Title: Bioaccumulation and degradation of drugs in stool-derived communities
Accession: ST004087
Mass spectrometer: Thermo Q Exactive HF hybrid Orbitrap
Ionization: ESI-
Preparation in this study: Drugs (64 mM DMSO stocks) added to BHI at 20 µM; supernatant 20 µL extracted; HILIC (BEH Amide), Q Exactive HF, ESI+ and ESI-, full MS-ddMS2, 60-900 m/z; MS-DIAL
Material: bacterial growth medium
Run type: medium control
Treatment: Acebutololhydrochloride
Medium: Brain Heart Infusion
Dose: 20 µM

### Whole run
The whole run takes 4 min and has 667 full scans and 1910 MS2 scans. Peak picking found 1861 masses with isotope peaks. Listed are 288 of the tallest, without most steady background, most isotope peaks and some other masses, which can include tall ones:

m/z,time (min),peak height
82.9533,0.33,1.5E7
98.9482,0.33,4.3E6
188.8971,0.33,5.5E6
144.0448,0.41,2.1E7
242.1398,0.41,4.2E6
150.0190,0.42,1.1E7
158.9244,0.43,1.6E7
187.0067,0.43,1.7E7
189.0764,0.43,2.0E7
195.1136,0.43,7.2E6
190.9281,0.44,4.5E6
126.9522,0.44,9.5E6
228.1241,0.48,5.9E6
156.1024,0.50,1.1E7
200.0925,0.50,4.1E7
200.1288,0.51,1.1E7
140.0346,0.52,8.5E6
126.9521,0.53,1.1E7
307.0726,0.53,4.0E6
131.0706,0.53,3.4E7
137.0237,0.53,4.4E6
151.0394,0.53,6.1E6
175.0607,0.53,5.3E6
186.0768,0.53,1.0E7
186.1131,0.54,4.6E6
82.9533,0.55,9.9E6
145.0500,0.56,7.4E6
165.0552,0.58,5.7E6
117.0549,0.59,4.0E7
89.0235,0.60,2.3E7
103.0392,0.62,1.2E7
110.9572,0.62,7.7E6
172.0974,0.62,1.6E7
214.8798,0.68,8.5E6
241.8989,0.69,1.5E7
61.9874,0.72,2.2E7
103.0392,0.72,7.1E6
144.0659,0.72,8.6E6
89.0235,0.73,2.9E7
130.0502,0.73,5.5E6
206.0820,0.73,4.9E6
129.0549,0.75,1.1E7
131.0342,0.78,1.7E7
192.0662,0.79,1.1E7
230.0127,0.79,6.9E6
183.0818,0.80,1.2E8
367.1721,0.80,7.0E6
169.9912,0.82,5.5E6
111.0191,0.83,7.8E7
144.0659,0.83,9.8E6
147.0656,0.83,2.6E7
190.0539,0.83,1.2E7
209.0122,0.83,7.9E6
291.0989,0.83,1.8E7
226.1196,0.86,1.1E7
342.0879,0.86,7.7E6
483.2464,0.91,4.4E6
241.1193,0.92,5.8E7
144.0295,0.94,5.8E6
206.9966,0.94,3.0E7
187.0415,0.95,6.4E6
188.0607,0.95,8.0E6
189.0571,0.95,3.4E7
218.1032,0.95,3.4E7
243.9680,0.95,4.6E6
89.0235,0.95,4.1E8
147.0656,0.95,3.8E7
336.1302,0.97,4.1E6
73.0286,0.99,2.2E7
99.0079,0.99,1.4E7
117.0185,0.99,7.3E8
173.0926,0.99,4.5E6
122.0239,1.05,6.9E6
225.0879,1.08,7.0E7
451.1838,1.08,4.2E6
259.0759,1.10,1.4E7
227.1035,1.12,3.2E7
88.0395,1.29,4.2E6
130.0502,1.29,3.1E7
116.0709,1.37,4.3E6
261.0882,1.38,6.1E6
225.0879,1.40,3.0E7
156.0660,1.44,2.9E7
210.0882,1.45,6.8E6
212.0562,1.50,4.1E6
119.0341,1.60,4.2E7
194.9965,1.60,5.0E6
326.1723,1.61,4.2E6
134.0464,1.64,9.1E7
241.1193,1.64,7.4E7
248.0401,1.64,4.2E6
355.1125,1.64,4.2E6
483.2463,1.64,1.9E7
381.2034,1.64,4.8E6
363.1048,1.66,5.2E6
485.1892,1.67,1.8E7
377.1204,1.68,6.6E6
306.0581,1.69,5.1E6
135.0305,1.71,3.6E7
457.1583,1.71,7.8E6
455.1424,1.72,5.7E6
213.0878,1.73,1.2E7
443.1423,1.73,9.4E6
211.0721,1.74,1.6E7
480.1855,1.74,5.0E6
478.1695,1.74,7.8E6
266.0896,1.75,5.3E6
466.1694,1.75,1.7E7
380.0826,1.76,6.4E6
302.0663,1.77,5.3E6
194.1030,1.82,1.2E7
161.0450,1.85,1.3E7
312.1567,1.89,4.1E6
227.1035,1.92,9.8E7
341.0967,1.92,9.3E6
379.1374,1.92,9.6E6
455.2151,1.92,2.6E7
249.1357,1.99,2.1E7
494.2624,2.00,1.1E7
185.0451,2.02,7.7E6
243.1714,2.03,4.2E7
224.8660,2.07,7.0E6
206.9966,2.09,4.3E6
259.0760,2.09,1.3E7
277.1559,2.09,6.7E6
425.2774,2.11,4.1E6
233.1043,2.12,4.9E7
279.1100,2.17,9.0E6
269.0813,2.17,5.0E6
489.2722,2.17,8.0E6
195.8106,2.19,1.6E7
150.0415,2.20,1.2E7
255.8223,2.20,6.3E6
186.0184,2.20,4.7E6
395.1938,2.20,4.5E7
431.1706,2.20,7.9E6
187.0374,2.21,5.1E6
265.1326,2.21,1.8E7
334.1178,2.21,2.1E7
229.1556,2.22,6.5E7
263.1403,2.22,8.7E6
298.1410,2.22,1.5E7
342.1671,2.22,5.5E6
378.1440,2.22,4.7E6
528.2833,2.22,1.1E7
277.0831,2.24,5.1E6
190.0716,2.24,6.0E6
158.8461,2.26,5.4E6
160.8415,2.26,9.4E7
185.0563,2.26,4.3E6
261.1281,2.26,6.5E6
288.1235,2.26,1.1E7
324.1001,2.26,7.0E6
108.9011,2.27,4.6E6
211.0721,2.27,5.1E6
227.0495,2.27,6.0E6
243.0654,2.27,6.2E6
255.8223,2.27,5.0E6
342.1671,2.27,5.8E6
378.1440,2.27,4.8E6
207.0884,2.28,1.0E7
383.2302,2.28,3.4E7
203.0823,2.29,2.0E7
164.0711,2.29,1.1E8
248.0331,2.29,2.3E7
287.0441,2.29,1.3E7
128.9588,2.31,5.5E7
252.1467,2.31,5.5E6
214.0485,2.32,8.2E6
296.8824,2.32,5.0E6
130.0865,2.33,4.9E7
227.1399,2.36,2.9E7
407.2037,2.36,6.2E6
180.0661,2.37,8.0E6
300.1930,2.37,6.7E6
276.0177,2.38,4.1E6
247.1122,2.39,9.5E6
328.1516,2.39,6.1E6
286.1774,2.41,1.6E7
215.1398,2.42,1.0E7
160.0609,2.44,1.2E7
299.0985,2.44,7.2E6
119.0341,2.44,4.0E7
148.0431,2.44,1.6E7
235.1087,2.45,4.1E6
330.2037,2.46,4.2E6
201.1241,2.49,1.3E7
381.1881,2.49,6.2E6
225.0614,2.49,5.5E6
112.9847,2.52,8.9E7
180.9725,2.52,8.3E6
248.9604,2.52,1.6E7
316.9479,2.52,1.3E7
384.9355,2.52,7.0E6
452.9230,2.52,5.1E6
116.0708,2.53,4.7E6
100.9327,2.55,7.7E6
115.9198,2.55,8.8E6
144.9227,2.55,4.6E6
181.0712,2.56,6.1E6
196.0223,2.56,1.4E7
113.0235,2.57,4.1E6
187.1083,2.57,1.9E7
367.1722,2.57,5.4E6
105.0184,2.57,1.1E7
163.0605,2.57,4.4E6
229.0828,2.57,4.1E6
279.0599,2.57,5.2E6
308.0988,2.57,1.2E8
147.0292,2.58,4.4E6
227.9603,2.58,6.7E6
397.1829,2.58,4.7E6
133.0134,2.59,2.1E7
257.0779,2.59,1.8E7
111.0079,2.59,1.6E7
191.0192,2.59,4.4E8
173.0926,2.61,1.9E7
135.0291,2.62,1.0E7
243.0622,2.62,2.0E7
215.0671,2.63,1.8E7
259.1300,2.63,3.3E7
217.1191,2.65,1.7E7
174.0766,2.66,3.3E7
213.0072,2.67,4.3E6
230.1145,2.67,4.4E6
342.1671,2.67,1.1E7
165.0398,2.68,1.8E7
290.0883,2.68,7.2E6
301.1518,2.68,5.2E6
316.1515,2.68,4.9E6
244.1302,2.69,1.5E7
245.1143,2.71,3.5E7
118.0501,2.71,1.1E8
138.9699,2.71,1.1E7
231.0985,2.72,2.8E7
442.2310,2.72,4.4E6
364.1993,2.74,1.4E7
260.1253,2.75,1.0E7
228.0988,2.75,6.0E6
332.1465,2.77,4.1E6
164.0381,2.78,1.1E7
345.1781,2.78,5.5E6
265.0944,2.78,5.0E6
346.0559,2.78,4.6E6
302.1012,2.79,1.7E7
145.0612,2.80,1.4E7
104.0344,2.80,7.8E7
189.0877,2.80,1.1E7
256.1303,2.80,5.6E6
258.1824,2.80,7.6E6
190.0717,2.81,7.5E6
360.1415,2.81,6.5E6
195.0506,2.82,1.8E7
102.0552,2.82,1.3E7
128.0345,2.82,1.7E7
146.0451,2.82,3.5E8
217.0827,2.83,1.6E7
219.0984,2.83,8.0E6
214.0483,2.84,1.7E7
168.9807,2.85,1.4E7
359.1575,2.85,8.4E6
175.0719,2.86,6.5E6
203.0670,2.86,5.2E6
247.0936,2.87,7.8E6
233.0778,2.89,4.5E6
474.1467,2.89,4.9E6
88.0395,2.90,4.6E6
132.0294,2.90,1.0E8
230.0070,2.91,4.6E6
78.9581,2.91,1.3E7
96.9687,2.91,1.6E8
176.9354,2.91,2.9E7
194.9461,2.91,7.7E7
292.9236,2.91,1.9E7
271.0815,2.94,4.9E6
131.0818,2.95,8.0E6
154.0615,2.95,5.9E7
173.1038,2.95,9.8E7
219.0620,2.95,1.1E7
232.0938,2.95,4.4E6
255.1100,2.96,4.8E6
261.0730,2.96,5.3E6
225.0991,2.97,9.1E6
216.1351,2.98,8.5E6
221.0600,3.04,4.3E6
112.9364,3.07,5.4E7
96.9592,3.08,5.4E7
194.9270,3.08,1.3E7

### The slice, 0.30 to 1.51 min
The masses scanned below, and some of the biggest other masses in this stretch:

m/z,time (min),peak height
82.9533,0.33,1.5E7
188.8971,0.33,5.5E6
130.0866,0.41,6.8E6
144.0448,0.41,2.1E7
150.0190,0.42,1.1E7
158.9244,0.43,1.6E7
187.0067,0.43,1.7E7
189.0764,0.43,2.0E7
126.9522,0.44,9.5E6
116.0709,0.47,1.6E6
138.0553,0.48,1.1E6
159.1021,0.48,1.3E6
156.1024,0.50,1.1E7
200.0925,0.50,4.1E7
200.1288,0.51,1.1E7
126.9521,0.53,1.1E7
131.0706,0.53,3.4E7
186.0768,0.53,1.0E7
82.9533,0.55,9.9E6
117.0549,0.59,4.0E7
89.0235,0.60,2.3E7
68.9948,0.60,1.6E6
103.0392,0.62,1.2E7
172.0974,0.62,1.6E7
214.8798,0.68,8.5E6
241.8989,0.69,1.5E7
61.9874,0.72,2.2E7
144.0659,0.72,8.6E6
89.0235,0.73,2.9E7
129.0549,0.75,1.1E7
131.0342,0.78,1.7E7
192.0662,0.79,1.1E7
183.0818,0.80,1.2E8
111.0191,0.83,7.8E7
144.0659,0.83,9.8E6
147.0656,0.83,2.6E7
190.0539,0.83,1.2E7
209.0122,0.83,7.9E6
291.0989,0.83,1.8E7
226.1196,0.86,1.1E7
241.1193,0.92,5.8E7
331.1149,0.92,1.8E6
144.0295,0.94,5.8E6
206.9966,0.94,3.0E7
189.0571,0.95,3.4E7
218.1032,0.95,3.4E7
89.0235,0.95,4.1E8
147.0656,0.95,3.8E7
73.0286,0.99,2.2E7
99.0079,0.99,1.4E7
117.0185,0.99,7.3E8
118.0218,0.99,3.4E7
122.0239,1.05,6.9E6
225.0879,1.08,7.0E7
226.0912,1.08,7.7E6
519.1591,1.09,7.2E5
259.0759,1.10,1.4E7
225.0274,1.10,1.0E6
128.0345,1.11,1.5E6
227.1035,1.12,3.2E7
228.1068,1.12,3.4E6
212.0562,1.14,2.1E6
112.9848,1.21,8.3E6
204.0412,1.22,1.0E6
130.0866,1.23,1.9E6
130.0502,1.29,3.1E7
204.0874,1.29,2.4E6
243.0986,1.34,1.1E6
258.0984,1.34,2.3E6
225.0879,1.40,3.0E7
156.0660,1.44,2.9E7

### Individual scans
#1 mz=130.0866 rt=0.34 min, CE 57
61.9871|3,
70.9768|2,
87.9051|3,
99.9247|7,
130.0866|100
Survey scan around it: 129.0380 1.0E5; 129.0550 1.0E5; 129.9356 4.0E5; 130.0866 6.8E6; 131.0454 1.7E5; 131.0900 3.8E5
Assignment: Best ion formula, uncertain: C6H12NO2-.

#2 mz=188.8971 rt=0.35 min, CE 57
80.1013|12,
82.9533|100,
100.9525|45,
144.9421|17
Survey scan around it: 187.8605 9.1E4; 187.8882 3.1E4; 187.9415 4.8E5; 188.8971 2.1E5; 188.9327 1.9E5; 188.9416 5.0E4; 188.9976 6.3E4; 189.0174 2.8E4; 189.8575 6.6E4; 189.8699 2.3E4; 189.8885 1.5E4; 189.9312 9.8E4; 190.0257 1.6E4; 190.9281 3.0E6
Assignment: Reads as inorganic or metal-containing ion. Estimated probability 0.80. The spectrum may be mixed.

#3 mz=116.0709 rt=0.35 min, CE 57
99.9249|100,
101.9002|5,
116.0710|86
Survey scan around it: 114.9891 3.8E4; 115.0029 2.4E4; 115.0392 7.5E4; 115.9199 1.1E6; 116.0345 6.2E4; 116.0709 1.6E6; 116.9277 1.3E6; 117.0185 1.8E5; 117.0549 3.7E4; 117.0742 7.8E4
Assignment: Composition C5H10NO2-; not identified further. A better scan would help confirm this.

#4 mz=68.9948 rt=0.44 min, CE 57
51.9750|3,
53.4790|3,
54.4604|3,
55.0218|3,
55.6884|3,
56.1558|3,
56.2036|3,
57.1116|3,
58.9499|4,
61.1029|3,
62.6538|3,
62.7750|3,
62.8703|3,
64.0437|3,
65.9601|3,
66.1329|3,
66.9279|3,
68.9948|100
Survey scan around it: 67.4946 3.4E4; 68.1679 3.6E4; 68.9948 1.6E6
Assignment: Reads as inorganic or metal-containing ion. Estimated probability 0.65.

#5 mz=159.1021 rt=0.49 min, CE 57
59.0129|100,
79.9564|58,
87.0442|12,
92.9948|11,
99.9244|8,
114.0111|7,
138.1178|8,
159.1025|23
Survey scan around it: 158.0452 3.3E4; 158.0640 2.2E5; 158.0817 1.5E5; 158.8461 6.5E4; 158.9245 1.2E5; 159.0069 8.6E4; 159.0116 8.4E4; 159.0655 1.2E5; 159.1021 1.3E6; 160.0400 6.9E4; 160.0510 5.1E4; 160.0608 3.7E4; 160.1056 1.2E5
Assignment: Composition C8H15O3-; not identified further. Estimated probability 0.92.
Chance of each structure for C8H16O3 [M-H]-:
  3-Hydroxyoctanoic acid, CCCCCC(O)CC(=O)O: 0.35
  not listed: 0.65
Peak formulas, by exact mass:
  59.0129 C2H3O2- (C6H12O lost)
  87.0442 C4H7O2- (C4H8O lost)
  159.1025 precursor

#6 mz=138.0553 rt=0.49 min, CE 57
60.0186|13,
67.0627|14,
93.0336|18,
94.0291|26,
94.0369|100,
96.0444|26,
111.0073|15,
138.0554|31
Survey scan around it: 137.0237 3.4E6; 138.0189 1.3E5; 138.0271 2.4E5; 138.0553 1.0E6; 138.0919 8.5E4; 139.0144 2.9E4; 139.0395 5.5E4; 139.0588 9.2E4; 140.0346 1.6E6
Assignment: Losses from the precursor: C2H2O to 96.0444, CH3NO to 93.0336. No formula scored well. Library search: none.

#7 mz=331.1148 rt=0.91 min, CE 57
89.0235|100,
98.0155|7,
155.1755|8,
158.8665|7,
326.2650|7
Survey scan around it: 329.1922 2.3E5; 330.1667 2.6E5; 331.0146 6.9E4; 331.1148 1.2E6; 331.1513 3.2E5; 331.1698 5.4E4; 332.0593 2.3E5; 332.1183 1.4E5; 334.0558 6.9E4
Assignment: Formula candidates: C11H24O9P- 0.25; C13H19N2O8- 0.09. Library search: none.

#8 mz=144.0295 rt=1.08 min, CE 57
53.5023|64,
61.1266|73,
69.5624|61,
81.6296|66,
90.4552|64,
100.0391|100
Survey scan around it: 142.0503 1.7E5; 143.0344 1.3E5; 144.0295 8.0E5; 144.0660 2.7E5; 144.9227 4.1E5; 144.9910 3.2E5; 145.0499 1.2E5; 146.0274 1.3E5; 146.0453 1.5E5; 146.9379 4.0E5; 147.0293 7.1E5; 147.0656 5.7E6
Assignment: Composition C5H6NO4-; not identified further. A better scan would help confirm this. Some main peaks are unassigned, so the spectrum may be mixed.

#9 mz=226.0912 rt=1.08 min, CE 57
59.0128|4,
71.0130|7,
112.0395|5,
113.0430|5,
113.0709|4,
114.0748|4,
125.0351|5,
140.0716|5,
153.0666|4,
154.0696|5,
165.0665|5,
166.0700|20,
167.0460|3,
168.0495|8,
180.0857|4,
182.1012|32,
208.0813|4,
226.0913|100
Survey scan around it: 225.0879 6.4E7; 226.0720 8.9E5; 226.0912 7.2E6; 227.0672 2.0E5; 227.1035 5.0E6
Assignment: Best ion formula, uncertain: C7H16NO7-. A better scan would help confirm this. Estimated probability 0.73.
Peak formulas, by exact mass:
  59.0128 C2H3O2- (C5H13NO5 lost)
  71.0130 C3H3O2-
  112.0395 C5H6NO2-
  154.0696 C4H12NO5- (C3H4O2 lost)
  166.0700 C5H12NO5- (C2H4O2 lost)
  168.0495 C4H10NO6- (C3H6O lost)
  180.0857 C6H14NO5- (CH2O2 lost)
  182.1012 C6H16NO5- (CO2 lost)
  208.0813 C7H14NO6- (H2O lost)
  226.0913 precursor

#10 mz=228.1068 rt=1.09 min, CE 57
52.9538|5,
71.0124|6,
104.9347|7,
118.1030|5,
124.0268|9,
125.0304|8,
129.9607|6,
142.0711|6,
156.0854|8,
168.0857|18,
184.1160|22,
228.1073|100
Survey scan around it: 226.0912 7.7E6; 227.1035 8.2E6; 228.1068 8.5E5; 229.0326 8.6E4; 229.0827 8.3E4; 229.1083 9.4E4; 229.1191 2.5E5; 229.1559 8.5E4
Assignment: Best ion formula, uncertain: C10H15N2O4-. What was isolated is the M+1 isotope of that ion.

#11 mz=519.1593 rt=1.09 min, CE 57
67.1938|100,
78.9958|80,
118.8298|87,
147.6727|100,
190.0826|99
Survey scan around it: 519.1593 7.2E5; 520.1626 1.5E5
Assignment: Composition C20H31N4O8S2-; not identified further. This ion alone may not settle the call. Some main peaks are unassigned, so the spectrum may be mixed.

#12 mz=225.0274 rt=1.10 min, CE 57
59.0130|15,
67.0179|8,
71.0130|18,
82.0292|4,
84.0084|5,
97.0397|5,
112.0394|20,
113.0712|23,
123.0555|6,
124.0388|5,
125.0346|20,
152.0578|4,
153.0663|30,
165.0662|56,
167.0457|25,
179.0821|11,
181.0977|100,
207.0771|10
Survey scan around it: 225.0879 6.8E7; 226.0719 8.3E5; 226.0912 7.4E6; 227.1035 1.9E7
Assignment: No formula scored well. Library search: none. The spectrum may be mixed.

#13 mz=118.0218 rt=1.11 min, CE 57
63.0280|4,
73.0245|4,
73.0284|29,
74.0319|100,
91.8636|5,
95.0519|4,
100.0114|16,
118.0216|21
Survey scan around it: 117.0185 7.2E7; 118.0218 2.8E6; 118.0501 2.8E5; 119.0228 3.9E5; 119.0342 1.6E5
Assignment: Composition C4H5O4-; not identified further. What was isolated is the M+1 isotope of that ion.

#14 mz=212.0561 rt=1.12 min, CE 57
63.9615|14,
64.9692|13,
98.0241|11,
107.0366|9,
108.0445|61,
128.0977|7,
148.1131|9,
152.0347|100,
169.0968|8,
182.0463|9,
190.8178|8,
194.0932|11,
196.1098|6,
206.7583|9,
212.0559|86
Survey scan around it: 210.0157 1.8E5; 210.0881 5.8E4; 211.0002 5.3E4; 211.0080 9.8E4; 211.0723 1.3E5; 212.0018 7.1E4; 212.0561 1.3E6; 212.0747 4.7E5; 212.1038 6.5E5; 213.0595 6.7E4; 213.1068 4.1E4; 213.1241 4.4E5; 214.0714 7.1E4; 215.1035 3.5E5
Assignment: Best ion formula, uncertain: C9H10NO5-. This ion alone may not settle the call. Estimated probability 0.71.
Peak formulas, by exact mass:
  98.0241 C4H4NO2- (C5H6O3 lost)
  108.0445 C6H6NO- (C3H4O4 lost)
  152.0347 C7H6NO3- (C2H4O2 lost)
  182.0463 C8H8NO4- (CH2O lost)
  212.0559 precursor

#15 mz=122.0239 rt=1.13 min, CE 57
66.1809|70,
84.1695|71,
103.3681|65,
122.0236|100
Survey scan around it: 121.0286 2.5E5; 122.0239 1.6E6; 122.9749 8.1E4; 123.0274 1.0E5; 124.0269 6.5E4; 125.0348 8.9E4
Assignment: Best ion formula, uncertain: C6H4NO2-. A better scan would help confirm this. Some main peaks are unassigned, so the spectrum may be mixed.

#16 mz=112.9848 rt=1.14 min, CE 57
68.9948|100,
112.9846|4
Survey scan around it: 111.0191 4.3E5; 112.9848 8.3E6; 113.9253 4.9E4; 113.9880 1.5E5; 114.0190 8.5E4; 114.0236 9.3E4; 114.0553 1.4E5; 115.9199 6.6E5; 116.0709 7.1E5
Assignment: [M-H]- of C2HF3O2, probably Trifluoroacetic acid, O=C(O)C(F)(F)F. Estimated probability 0.76. Likely class: Carboxylic acids and derivatives. A better scan would help confirm this.
Chance of each structure for C2HF3O2 [M-H]-:
  Trifluoroacetic acid, O=C(O)C(F)(F)F: 0.76
  not listed: 0.24
Peak formulas, by exact mass:
  68.9948 CF3- (CO2 lost)
  112.9846 precursor

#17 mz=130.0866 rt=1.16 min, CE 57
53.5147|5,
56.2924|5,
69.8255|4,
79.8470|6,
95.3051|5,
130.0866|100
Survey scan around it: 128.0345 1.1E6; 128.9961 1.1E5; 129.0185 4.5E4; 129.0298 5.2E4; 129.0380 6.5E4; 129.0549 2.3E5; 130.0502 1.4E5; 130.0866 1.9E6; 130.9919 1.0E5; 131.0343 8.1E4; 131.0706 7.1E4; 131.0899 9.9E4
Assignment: Best ion formula, uncertain: C6H12NO2-. A better scan would help confirm this.

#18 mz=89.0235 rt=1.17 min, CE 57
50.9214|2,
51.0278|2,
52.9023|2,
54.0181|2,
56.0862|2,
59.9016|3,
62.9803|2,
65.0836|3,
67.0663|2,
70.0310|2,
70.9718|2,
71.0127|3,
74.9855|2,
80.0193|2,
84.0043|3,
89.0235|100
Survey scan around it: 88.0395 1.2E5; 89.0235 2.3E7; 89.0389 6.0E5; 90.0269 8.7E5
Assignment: Composition C3H5O3-; not identified further. A better scan would help confirm this.

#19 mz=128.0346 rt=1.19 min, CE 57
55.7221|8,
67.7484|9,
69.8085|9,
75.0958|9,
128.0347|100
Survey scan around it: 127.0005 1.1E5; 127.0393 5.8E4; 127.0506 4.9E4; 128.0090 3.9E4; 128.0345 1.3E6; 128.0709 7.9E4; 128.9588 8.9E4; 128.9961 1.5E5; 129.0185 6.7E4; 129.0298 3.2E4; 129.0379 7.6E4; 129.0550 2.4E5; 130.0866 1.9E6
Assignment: Composition C5H6NO3-; not identified further. A better scan would help confirm this.

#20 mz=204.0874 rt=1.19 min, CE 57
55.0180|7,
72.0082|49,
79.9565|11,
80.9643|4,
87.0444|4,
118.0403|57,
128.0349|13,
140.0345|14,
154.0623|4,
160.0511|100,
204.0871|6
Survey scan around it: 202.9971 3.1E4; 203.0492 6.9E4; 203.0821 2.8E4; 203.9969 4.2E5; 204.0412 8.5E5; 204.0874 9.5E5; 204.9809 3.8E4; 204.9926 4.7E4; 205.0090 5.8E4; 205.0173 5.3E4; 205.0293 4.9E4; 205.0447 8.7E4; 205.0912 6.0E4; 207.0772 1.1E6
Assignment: Composition C8H14NO5-; not identified further. Some main peaks are unassigned, so the spectrum may be mixed. The spectrum may be mixed.

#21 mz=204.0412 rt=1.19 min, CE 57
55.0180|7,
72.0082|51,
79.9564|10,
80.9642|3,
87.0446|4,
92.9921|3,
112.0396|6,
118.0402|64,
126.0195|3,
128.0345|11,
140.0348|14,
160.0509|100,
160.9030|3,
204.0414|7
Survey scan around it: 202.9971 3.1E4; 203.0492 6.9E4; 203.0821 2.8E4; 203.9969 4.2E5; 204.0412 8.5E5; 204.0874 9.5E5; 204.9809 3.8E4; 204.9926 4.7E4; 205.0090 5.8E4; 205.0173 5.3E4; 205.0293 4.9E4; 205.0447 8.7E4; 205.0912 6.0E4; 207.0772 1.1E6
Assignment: C9H6N3O3-; most likely C9H7N3O3 as [M-H]-. No structure assigned. Estimated probability 0.88. The spectrum may be mixed.
Peak formulas, by exact mass:
  55.0180 C3H3O- (C6H3N3O2 lost)
  72.0082 C2H2NO2- (C7H4N2O lost)
  118.0402 C6H4N3- (C3H2O3 lost)
  160.0509 C8H6N3O- (CO2 lost)
  204.0414 precursor

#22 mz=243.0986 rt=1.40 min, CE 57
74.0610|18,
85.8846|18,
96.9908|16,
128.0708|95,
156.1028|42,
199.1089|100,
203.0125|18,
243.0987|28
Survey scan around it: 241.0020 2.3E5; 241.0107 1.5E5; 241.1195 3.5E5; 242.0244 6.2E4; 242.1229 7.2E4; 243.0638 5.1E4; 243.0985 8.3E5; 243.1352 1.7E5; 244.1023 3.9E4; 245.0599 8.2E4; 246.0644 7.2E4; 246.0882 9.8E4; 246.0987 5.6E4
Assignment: Best ion formula, uncertain: C10H15N2O5-. Estimated probability 0.74. Likely class: Carboxylic acids and derivatives.
Peak formulas, by exact mass:
  74.0610 C3H8NO- (C7H7NO4 lost)
  128.0708 C6H10NO2- (C4H5NO3 lost)
  156.1028 C8H14NO2- (C2HNO3 lost)
  199.1089 C9H15N2O3- (CO2 lost)
  243.0987 precursor

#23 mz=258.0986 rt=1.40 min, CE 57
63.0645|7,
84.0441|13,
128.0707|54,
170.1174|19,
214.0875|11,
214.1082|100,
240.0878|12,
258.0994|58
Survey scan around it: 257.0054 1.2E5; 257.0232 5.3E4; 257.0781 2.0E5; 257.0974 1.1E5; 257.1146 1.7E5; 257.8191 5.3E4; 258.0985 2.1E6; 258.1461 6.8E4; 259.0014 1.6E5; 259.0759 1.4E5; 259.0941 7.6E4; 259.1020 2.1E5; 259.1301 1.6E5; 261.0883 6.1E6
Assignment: Losses from the precursor: H2O to 240.0878, CO2 to 214.1082. Formula candidates: C11H16NO6- 0.87. If right, neutral C11H17NO6, [M-H]-. Under C11H16NO6-: fragment formulas: 240.0878 C11H14NO5-, 214.1082 C10H16NO4-, 170.1174 C9H16NO2-, 128.0707 C6H10NO2-, 84.0441 C4H6NO-. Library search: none.

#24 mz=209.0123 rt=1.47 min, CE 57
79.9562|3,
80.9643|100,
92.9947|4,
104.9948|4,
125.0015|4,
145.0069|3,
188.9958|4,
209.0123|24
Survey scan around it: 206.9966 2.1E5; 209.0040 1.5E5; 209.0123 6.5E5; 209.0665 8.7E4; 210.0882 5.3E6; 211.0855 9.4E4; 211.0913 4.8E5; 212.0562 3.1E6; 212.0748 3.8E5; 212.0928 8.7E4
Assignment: Composition C6H9O6S-; not identified further. A better scan would help confirm this. Estimated probability 0.95.
Chance of each structure for C6H10O6S [M-H]-:
  1-methoxy-1,4-dioxopentane-3-sulfonic acid, COC(=O)CC(C(C)=O)S(=O)(=O)O: 0.11
  1-methoxy-1,4-dioxopentane-2-sulfonic acid, COC(=O)C(CC(C)=O)S(=O)(=O)O: 0.04
  2-hydroxy-3-(3-hydroxyprop-1-ynoxy)propane-1-sulfonic acid, O=S(=O)(O)CC(O)COC#CCO: 0.03
  not listed: 0.82
Peak formulas, by exact mass:
  80.9643 HO3S- (C6H8O3 lost)
  209.0123 precursor

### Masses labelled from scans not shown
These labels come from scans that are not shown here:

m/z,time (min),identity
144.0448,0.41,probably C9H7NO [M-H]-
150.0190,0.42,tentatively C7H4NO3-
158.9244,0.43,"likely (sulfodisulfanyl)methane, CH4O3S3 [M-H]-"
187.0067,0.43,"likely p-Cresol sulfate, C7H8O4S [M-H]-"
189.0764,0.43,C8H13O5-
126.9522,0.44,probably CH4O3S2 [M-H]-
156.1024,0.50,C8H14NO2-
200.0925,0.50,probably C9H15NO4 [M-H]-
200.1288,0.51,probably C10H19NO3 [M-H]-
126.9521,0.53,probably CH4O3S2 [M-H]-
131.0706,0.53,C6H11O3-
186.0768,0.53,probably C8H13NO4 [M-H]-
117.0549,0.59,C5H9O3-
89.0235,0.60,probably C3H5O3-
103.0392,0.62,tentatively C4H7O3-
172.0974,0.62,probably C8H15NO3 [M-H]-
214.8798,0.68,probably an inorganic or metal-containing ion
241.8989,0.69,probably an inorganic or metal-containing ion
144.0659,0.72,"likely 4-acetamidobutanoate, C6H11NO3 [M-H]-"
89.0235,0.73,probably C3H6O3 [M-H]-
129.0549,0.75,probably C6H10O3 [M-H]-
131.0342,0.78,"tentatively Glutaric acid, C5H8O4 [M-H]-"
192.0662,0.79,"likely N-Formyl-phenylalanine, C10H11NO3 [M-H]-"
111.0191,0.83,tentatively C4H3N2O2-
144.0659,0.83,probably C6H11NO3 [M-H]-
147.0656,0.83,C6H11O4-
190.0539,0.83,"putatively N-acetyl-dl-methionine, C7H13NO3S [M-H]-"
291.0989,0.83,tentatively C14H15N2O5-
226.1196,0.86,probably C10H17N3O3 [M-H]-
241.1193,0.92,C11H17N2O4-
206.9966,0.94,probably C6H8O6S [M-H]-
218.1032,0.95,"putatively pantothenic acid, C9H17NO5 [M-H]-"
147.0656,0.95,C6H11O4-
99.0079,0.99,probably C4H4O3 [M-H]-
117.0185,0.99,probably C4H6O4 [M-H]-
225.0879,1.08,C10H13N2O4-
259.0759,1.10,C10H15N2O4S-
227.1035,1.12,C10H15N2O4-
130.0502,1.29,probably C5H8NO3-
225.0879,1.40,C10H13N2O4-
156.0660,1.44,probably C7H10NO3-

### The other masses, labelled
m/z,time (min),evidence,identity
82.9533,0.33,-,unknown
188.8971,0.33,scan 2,probably an inorganic or metal-containing ion
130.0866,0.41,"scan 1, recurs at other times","tentatively C6H12NO2- (perhaps background, or a peak's tail)"
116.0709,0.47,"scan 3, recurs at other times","probably C5H10NO2- (perhaps background, or a peak's tail)"
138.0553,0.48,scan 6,unknown
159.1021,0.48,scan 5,C8H15O3-
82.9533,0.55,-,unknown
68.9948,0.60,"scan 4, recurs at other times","probably an inorganic or metal-containing ion (perhaps background, or a peak's tail)"
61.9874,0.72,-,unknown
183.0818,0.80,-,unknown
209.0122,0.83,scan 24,probably C6H9O6S-
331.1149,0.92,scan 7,unknown
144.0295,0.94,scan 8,probably C5H6NO4- (the spectrum may be mixed)
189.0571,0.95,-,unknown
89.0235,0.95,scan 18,probably C3H5O3-
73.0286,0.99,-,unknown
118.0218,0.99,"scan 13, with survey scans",probably an isotope peak of 117.0185
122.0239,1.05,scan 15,tentatively C6H4NO2- (the spectrum may be mixed)
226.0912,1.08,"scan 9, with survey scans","probably an isotope peak of 225.0879, and not the ion that its scan alone suggests"
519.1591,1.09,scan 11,probably C20H31N4O8S2- (the spectrum may be mixed)
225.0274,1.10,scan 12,unknown
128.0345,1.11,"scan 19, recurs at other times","probably C5H6NO3- (perhaps background, or a peak's tail)"
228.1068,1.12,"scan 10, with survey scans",probably an isotope peak of 227.1035
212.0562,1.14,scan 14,tentatively C9H10NO5-
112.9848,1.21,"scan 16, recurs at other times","likely Trifluoroacetic acid, C2HF3O2 [M-H]-, usually a lab contaminant (perhaps background, or a peak's tail)"
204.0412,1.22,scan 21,probably C9H7N3O3 [M-H]- (the spectrum may be mixed)
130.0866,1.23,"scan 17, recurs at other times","tentatively C6H12NO2- (perhaps background, or a peak's tail)"
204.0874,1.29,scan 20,probably C8H14NO5- (the spectrum may be mixed)
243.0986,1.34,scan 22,tentatively C10H15N2O5-
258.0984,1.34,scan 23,unknown